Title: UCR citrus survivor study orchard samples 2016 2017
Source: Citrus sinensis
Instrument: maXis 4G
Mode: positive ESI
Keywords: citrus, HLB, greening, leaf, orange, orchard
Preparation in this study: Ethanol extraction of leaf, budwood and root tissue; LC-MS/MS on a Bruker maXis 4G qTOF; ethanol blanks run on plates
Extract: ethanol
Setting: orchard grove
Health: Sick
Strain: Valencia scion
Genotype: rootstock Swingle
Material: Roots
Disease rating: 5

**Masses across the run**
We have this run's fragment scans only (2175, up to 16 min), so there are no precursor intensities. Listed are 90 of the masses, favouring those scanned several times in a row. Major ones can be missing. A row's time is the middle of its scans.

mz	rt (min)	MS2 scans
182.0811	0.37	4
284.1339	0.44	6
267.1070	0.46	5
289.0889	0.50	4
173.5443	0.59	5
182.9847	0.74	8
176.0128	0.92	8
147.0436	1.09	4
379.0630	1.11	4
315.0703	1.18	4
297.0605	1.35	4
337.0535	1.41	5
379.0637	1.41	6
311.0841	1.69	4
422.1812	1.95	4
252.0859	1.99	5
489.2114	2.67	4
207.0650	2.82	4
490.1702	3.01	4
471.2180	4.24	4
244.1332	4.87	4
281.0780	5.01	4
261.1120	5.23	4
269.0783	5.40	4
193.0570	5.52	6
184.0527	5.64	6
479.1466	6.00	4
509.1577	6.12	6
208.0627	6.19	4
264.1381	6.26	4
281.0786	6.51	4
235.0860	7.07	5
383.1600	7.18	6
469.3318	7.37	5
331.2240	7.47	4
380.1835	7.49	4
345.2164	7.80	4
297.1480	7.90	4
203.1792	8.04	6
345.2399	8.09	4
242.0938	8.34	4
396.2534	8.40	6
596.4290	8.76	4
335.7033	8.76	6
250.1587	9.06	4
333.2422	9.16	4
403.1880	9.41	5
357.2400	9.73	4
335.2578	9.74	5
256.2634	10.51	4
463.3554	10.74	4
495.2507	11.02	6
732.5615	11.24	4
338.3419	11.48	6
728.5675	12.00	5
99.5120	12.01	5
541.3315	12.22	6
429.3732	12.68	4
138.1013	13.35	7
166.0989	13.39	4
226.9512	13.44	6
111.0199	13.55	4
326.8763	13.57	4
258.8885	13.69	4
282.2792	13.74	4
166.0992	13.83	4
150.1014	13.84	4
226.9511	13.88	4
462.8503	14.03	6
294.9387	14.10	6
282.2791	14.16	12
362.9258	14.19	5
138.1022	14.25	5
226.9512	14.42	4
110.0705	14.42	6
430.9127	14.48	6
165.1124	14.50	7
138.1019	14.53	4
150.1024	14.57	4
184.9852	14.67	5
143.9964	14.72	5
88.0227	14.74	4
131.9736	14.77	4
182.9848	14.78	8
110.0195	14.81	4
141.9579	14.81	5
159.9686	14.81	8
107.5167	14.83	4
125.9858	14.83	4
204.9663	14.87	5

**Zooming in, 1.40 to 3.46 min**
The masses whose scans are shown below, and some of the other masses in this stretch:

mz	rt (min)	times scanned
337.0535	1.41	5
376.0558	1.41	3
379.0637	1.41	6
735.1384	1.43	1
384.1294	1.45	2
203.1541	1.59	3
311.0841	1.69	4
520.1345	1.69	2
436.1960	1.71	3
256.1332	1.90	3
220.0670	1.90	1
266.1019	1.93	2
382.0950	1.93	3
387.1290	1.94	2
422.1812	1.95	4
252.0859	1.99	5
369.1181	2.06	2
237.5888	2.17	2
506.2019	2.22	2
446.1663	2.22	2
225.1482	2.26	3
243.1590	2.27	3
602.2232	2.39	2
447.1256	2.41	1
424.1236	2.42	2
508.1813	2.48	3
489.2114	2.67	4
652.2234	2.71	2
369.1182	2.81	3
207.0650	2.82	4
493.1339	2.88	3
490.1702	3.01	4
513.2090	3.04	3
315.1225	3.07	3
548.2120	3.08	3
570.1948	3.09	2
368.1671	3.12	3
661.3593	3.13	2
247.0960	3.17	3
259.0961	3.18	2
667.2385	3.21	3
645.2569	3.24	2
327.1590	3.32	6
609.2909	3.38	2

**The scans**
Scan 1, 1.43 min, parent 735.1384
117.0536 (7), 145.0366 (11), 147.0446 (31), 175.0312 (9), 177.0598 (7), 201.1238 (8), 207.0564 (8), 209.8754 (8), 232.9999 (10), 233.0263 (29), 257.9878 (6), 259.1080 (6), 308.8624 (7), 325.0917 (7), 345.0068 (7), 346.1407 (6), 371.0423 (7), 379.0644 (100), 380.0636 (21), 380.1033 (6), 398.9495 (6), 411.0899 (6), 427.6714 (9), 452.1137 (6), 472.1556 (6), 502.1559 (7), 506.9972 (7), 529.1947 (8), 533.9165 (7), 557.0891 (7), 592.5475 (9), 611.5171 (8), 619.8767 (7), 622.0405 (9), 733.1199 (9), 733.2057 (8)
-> The ion is C30H32NaO20+. This scan alone may not settle the call. Estimated probability 0.94.
Peak assignments:
m/z 117.0536 C5H9O3+
m/z 147.0446 C9H7O2+
m/z 201.1238 C12H18NaO+
m/z 233.0263 C6H10NaO8+
m/z 259.1080 C17H16NaO+
m/z 506.9972 C18H12NaO16+

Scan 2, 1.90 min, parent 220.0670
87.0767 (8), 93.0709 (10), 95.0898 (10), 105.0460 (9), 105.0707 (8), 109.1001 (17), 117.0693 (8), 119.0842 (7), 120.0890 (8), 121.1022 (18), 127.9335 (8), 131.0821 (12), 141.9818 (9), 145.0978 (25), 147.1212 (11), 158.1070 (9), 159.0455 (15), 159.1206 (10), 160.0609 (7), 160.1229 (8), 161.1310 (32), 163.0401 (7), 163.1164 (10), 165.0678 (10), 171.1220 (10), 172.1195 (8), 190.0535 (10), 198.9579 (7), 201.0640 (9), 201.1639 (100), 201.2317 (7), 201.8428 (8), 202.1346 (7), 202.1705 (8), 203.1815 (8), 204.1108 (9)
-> Unassigned.

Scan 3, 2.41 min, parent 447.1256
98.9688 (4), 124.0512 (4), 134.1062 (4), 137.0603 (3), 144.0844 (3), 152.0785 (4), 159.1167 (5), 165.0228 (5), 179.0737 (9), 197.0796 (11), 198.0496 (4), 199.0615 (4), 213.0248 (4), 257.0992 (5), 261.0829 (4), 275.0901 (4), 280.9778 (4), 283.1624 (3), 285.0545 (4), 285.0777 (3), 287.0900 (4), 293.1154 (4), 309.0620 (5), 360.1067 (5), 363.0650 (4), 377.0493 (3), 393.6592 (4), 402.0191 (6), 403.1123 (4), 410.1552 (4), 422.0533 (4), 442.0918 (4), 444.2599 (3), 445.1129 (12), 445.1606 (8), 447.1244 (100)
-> Best ion formula, uncertain: C20H24NaO10+. Another ion of the same compound would help confirm this.

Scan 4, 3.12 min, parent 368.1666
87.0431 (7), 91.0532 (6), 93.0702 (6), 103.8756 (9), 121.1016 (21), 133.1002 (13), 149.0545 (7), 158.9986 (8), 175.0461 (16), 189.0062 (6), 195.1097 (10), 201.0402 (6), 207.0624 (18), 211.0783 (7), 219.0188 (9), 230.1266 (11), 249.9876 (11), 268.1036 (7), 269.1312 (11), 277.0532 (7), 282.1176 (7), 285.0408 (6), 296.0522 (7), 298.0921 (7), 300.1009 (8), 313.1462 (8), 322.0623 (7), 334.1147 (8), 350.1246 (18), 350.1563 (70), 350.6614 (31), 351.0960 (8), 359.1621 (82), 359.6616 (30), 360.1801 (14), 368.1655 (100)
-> Neutral losses: H2O to 350.1563. Low-mass fragments fit 121.1016 C9H13+, 93.0702 C7H9+, 87.0431 C4H7O2+.

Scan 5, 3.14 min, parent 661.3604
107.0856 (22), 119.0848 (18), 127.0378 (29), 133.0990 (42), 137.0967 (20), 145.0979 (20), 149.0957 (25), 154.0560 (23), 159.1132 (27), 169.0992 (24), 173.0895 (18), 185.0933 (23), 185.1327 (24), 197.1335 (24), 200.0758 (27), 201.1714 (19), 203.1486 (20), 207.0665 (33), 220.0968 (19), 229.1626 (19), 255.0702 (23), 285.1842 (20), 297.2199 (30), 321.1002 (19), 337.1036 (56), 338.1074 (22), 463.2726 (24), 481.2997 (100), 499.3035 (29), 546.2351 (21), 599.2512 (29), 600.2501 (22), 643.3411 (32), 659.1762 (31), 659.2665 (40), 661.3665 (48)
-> Best ion formula, uncertain: C36H53O11+. This scan alone may not settle the call.

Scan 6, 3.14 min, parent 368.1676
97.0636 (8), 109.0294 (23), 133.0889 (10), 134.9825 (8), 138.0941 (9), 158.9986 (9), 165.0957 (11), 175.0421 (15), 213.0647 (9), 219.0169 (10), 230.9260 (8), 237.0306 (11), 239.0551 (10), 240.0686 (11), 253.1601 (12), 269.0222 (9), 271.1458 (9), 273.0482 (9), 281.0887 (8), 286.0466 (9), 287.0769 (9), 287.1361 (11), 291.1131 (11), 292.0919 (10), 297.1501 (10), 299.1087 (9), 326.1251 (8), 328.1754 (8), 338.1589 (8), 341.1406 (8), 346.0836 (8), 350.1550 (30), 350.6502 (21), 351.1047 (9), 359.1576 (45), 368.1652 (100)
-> Neutral losses: H2O to 350.1550, CH2O to 338.1589.

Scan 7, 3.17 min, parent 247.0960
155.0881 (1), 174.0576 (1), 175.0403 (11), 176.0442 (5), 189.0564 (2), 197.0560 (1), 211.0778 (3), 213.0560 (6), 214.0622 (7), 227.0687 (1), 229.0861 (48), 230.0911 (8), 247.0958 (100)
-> C14H15O4+; most likely C14H14O4 as [M+H]+. No structure assigned. This scan alone may not settle the call. Estimated probability 0.80.
Peak assignments:
m/z 213.0560 C13H9O3+
m/z 229.0861 C14H13O3+ (loss of H2O)
m/z 247.0958 C14H15O4+ precursor
Ranked candidates for C14H14O4 [M+H]+:
Aegelinol, CC1(C)Oc2cc3oc(=O)ccc3cc2CC1O 10%
Marmesin, CC(C)(O)C1Cc2cc3ccc(=O)oc3cc2O1 4%
CC1(C)Oc2c(ccc3oc(=O)ccc23)CC1O 3%
none of these 83%

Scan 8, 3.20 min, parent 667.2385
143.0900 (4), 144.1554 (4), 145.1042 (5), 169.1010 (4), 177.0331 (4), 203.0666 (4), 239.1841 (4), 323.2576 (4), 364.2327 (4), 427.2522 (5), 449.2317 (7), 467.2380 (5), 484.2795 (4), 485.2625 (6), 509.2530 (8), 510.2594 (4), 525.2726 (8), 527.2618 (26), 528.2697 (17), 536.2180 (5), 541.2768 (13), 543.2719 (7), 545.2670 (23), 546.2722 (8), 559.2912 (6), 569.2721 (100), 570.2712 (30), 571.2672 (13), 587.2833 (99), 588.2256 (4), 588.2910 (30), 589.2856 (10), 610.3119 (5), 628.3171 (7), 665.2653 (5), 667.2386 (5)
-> Best ion formula, uncertain: C30H44NaO13S+. This scan alone may not settle the call. Estimated probability 0.75.
Peak assignments:
m/z 143.0900 C8H15S+
m/z 145.1042 C8H17S+
m/z 203.0666 C10H12NaO3+
m/z 525.2726 C27H41O10+
m/z 541.2768 C29H42NaO8+
m/z 545.2670 C28H42NaO9+
m/z 559.2912 C29H44NaO9+
m/z 569.2721 C30H42NaO9+ (loss of H2O4S)
m/z 587.2833 C30H44NaO10+ (loss of SO3)
m/z 667.2386 C30H44NaO13S+ precursor

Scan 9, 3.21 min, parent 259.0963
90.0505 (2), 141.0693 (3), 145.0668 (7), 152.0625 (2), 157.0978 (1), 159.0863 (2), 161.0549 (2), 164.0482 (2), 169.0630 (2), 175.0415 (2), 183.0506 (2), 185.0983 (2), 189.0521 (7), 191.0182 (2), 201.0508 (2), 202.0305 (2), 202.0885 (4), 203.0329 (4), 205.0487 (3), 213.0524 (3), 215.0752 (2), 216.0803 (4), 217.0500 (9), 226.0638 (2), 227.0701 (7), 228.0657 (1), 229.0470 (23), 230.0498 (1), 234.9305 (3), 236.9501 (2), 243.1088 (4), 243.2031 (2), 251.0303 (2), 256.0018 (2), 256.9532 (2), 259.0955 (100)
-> The ion is C15H15O4+.

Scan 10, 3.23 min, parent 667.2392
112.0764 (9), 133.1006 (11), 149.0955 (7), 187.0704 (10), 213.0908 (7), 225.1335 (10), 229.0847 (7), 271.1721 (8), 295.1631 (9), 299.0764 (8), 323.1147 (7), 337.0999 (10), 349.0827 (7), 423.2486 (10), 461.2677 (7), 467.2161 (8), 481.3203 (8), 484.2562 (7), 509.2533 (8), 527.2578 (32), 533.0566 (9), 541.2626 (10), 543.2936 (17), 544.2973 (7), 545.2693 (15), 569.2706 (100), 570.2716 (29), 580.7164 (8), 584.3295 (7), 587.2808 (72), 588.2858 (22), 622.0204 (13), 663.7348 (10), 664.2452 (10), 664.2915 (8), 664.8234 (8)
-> Best ion formula, uncertain: C30H44NaO13S+. Estimated probability 0.63.
Peak assignments:
m/z 133.1006 C10H13+
m/z 149.0955 C10H13O+
m/z 225.1335 C9H21O6+
m/z 527.2578 C28H40NaO8+
m/z 543.2936 C29H44NaO8+
m/z 545.2693 C28H42NaO9+
m/z 569.2706 C30H42NaO9+ (loss of H2O4S)
m/z 587.2808 C30H44NaO10+ (loss of SO3)

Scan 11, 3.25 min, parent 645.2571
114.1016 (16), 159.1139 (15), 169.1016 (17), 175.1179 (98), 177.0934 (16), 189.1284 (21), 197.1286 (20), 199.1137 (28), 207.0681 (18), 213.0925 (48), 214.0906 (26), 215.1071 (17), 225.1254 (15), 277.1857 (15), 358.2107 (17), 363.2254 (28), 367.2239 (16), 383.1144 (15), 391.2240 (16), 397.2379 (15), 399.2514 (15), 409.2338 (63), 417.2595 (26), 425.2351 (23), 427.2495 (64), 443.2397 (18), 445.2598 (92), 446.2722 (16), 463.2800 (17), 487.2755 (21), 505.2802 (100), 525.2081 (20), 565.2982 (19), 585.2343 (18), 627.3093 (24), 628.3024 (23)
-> C30H45O13S+; most likely C30H44O13S as [M+H]+. No structure assigned. This scan alone may not settle the call. Estimated probability 0.76.
Peak assignments:
m/z 169.1016 C13H13+
m/z 177.0934 C8H17O2S+
m/z 189.1284 C13H17O+
m/z 199.1137 C11H19OS+
m/z 207.0681 C8H15O4S+
m/z 215.1071 C14H15O2+
m/z 225.1254 C16H17O+
m/z 367.2239 C24H31O3+
m/z 399.2514 C25H35O4+
m/z 409.2338 C26H33O4+
m/z 443.2397 C26H35O6+
m/z 525.2081 C29H33O9+
m/z 565.2982 C30H45O10+ (loss of SO3)
m/z 585.2343 C28H41O11S+ (loss of C2H4O2)

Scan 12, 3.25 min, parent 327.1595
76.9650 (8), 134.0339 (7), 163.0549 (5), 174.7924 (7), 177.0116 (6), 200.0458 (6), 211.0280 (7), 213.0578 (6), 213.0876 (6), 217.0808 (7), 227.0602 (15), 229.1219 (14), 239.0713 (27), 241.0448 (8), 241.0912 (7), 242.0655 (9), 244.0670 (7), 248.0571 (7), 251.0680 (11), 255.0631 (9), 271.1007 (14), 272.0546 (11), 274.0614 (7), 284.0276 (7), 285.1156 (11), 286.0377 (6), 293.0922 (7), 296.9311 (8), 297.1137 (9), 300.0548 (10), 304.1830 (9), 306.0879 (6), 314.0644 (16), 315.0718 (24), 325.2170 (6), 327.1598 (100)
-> Best ion formula, uncertain: C20H23O4+.

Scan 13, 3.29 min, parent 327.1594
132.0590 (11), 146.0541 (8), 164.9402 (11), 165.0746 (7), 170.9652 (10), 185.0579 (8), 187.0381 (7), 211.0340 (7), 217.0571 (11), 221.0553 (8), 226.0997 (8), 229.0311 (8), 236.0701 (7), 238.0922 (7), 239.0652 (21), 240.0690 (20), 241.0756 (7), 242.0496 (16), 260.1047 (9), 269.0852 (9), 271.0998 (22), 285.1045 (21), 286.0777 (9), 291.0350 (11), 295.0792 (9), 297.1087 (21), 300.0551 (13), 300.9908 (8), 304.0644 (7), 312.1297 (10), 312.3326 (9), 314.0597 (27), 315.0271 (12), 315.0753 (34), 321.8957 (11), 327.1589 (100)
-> Best ion formula, uncertain: C20H23O4+. This scan alone may not settle the call. Much of the strong signal is not assigned to this ion.

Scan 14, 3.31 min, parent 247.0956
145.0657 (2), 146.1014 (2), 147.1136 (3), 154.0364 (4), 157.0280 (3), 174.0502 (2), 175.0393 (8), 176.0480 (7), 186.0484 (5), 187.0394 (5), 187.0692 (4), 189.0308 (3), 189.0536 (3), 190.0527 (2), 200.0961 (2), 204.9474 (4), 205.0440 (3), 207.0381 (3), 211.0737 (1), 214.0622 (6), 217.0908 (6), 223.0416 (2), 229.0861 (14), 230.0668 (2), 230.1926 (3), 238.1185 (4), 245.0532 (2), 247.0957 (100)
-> C14H15O4+; most likely C14H14O4 as [M+H]+. No structure assigned.

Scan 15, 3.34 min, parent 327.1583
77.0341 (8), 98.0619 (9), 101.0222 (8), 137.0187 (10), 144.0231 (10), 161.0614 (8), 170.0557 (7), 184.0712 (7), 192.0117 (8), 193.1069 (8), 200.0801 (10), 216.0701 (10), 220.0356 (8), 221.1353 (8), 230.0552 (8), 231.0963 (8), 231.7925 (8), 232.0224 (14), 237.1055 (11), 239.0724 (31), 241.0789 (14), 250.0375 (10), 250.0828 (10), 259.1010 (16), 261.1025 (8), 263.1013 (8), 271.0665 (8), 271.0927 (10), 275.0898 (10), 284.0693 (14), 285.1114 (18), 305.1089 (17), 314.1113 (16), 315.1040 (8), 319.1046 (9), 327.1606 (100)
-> Best ion formula, uncertain: C20H23O4+.

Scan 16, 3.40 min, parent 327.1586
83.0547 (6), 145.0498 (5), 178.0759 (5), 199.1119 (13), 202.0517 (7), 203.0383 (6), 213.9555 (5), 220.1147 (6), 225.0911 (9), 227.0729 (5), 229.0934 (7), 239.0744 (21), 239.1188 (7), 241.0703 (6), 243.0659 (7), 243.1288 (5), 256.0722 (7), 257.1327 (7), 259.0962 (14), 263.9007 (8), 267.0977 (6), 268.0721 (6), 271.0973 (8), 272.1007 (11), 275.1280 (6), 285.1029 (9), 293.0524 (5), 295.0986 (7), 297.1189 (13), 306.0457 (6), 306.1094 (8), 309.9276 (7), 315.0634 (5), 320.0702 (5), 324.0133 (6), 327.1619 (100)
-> Neutral losses: C4H8 to 271.0973, C5H8 to 259.0962.

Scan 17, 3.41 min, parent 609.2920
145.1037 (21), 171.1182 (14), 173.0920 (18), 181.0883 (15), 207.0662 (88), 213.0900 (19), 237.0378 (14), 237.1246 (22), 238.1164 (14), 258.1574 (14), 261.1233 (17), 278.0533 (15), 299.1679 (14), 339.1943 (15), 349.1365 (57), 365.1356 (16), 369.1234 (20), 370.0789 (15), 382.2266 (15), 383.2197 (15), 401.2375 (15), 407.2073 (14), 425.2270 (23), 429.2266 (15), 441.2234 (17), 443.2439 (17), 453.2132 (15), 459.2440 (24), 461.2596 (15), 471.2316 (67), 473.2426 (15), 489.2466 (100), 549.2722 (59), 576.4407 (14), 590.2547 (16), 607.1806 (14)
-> Best ion formula, uncertain: C31H45O12+. This scan alone may not settle the call. Estimated probability 0.78.
Peak assignments:
m/z 207.0662 C11H11O4+
m/z 213.0900 C14H13O2+
m/z 237.0378 C11H9O6+
m/z 299.1679 C12H27O8+
m/z 339.1943 C22H27O3+
m/z 349.1365 C11H25O12+
m/z 383.2197 C24H31O4+
m/z 401.2375 C17H37O10+
m/z 407.2073 C22H31O7+
m/z 429.2266 C25H33O6+
m/z 441.2234 C26H33O6+
m/z 453.2132 C23H33O9+
m/z 459.2440 C19H39O12+
m/z 489.2466 C27H37O8+
m/z 549.2722 C29H41O10+ (loss of C2H4O2)

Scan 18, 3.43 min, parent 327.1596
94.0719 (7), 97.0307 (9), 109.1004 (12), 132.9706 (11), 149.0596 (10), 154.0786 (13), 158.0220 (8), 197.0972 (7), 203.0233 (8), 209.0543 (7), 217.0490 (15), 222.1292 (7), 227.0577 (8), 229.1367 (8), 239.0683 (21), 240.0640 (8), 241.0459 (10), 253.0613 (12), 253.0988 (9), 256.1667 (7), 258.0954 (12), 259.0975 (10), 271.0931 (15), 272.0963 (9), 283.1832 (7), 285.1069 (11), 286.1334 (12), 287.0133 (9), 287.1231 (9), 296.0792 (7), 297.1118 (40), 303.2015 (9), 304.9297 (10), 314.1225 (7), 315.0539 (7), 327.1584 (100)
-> Best ion formula, uncertain: C20H23O4+.

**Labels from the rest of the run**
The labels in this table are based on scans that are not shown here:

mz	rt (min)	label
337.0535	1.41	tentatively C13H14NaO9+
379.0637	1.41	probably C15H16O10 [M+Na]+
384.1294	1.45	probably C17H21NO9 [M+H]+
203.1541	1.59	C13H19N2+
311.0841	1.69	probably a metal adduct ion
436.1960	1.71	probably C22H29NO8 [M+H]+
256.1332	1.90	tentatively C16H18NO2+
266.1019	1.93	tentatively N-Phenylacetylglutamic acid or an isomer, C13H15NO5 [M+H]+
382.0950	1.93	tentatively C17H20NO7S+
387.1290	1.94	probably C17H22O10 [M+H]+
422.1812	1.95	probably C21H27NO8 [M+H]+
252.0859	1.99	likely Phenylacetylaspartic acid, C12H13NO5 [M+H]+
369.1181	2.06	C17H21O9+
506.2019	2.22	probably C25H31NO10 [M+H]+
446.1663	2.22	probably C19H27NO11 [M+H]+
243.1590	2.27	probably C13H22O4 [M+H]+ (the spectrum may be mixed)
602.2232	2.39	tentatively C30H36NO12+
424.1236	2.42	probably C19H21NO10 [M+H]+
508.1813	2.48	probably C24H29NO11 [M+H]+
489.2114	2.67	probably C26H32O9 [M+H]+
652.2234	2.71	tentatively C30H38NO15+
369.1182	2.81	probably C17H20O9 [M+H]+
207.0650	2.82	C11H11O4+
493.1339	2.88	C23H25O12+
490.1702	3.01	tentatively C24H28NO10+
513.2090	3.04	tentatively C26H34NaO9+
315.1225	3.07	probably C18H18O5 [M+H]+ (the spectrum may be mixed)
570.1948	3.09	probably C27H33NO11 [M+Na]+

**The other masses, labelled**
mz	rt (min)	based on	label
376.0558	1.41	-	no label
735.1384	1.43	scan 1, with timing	probably [2M+Na]+ of the molecule that gives 379.0637 (C15H16O10)
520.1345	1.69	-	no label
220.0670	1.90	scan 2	no label
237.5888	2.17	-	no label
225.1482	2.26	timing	probably [M+H-H2O]+ of the molecule that gives 243.1590 (C13H22O4)
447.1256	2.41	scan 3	tentatively C20H24NaO10+
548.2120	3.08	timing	probably [M+H]+ of the molecule that gives 570.1948 (C27H33NO11)
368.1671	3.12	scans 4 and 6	no label
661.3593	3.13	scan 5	tentatively C36H53O11+
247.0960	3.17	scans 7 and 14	probably C14H14O4 [M+H]+
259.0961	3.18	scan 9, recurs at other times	probably C15H15O4+ (perhaps background, or a peak's tail)
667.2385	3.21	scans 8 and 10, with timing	probably [M+Na]+ of the molecule that gives 645.2569 (C30H44O13S)
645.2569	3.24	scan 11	probably C30H44O13S [M+H]+
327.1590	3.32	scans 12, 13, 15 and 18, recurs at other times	tentatively C20H23O4+ (perhaps background, or a peak's tail)
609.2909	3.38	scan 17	tentatively C31H45O12+

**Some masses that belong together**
- At 1.41 min, 2 masses probably come from one molecule, C15H16O10: 379.0637 [M+Na]+ and 735.1384 [2M+Na]+.
- At 2.27 min, 2 masses probably come from one molecule, C13H22O4: 243.1590 [M+H]+ and 225.1482 [M+H-H2O]+.
- At 3.09 min, 2 masses probably come from one molecule, C27H33NO11: 570.1948 [M+Na]+ and 548.2120 [M+H]+.
- At 3.24 min, 2 masses probably come from one molecule, C30H44O13S: 645.2569 [M+H]+ and 667.2385 [M+Na]+.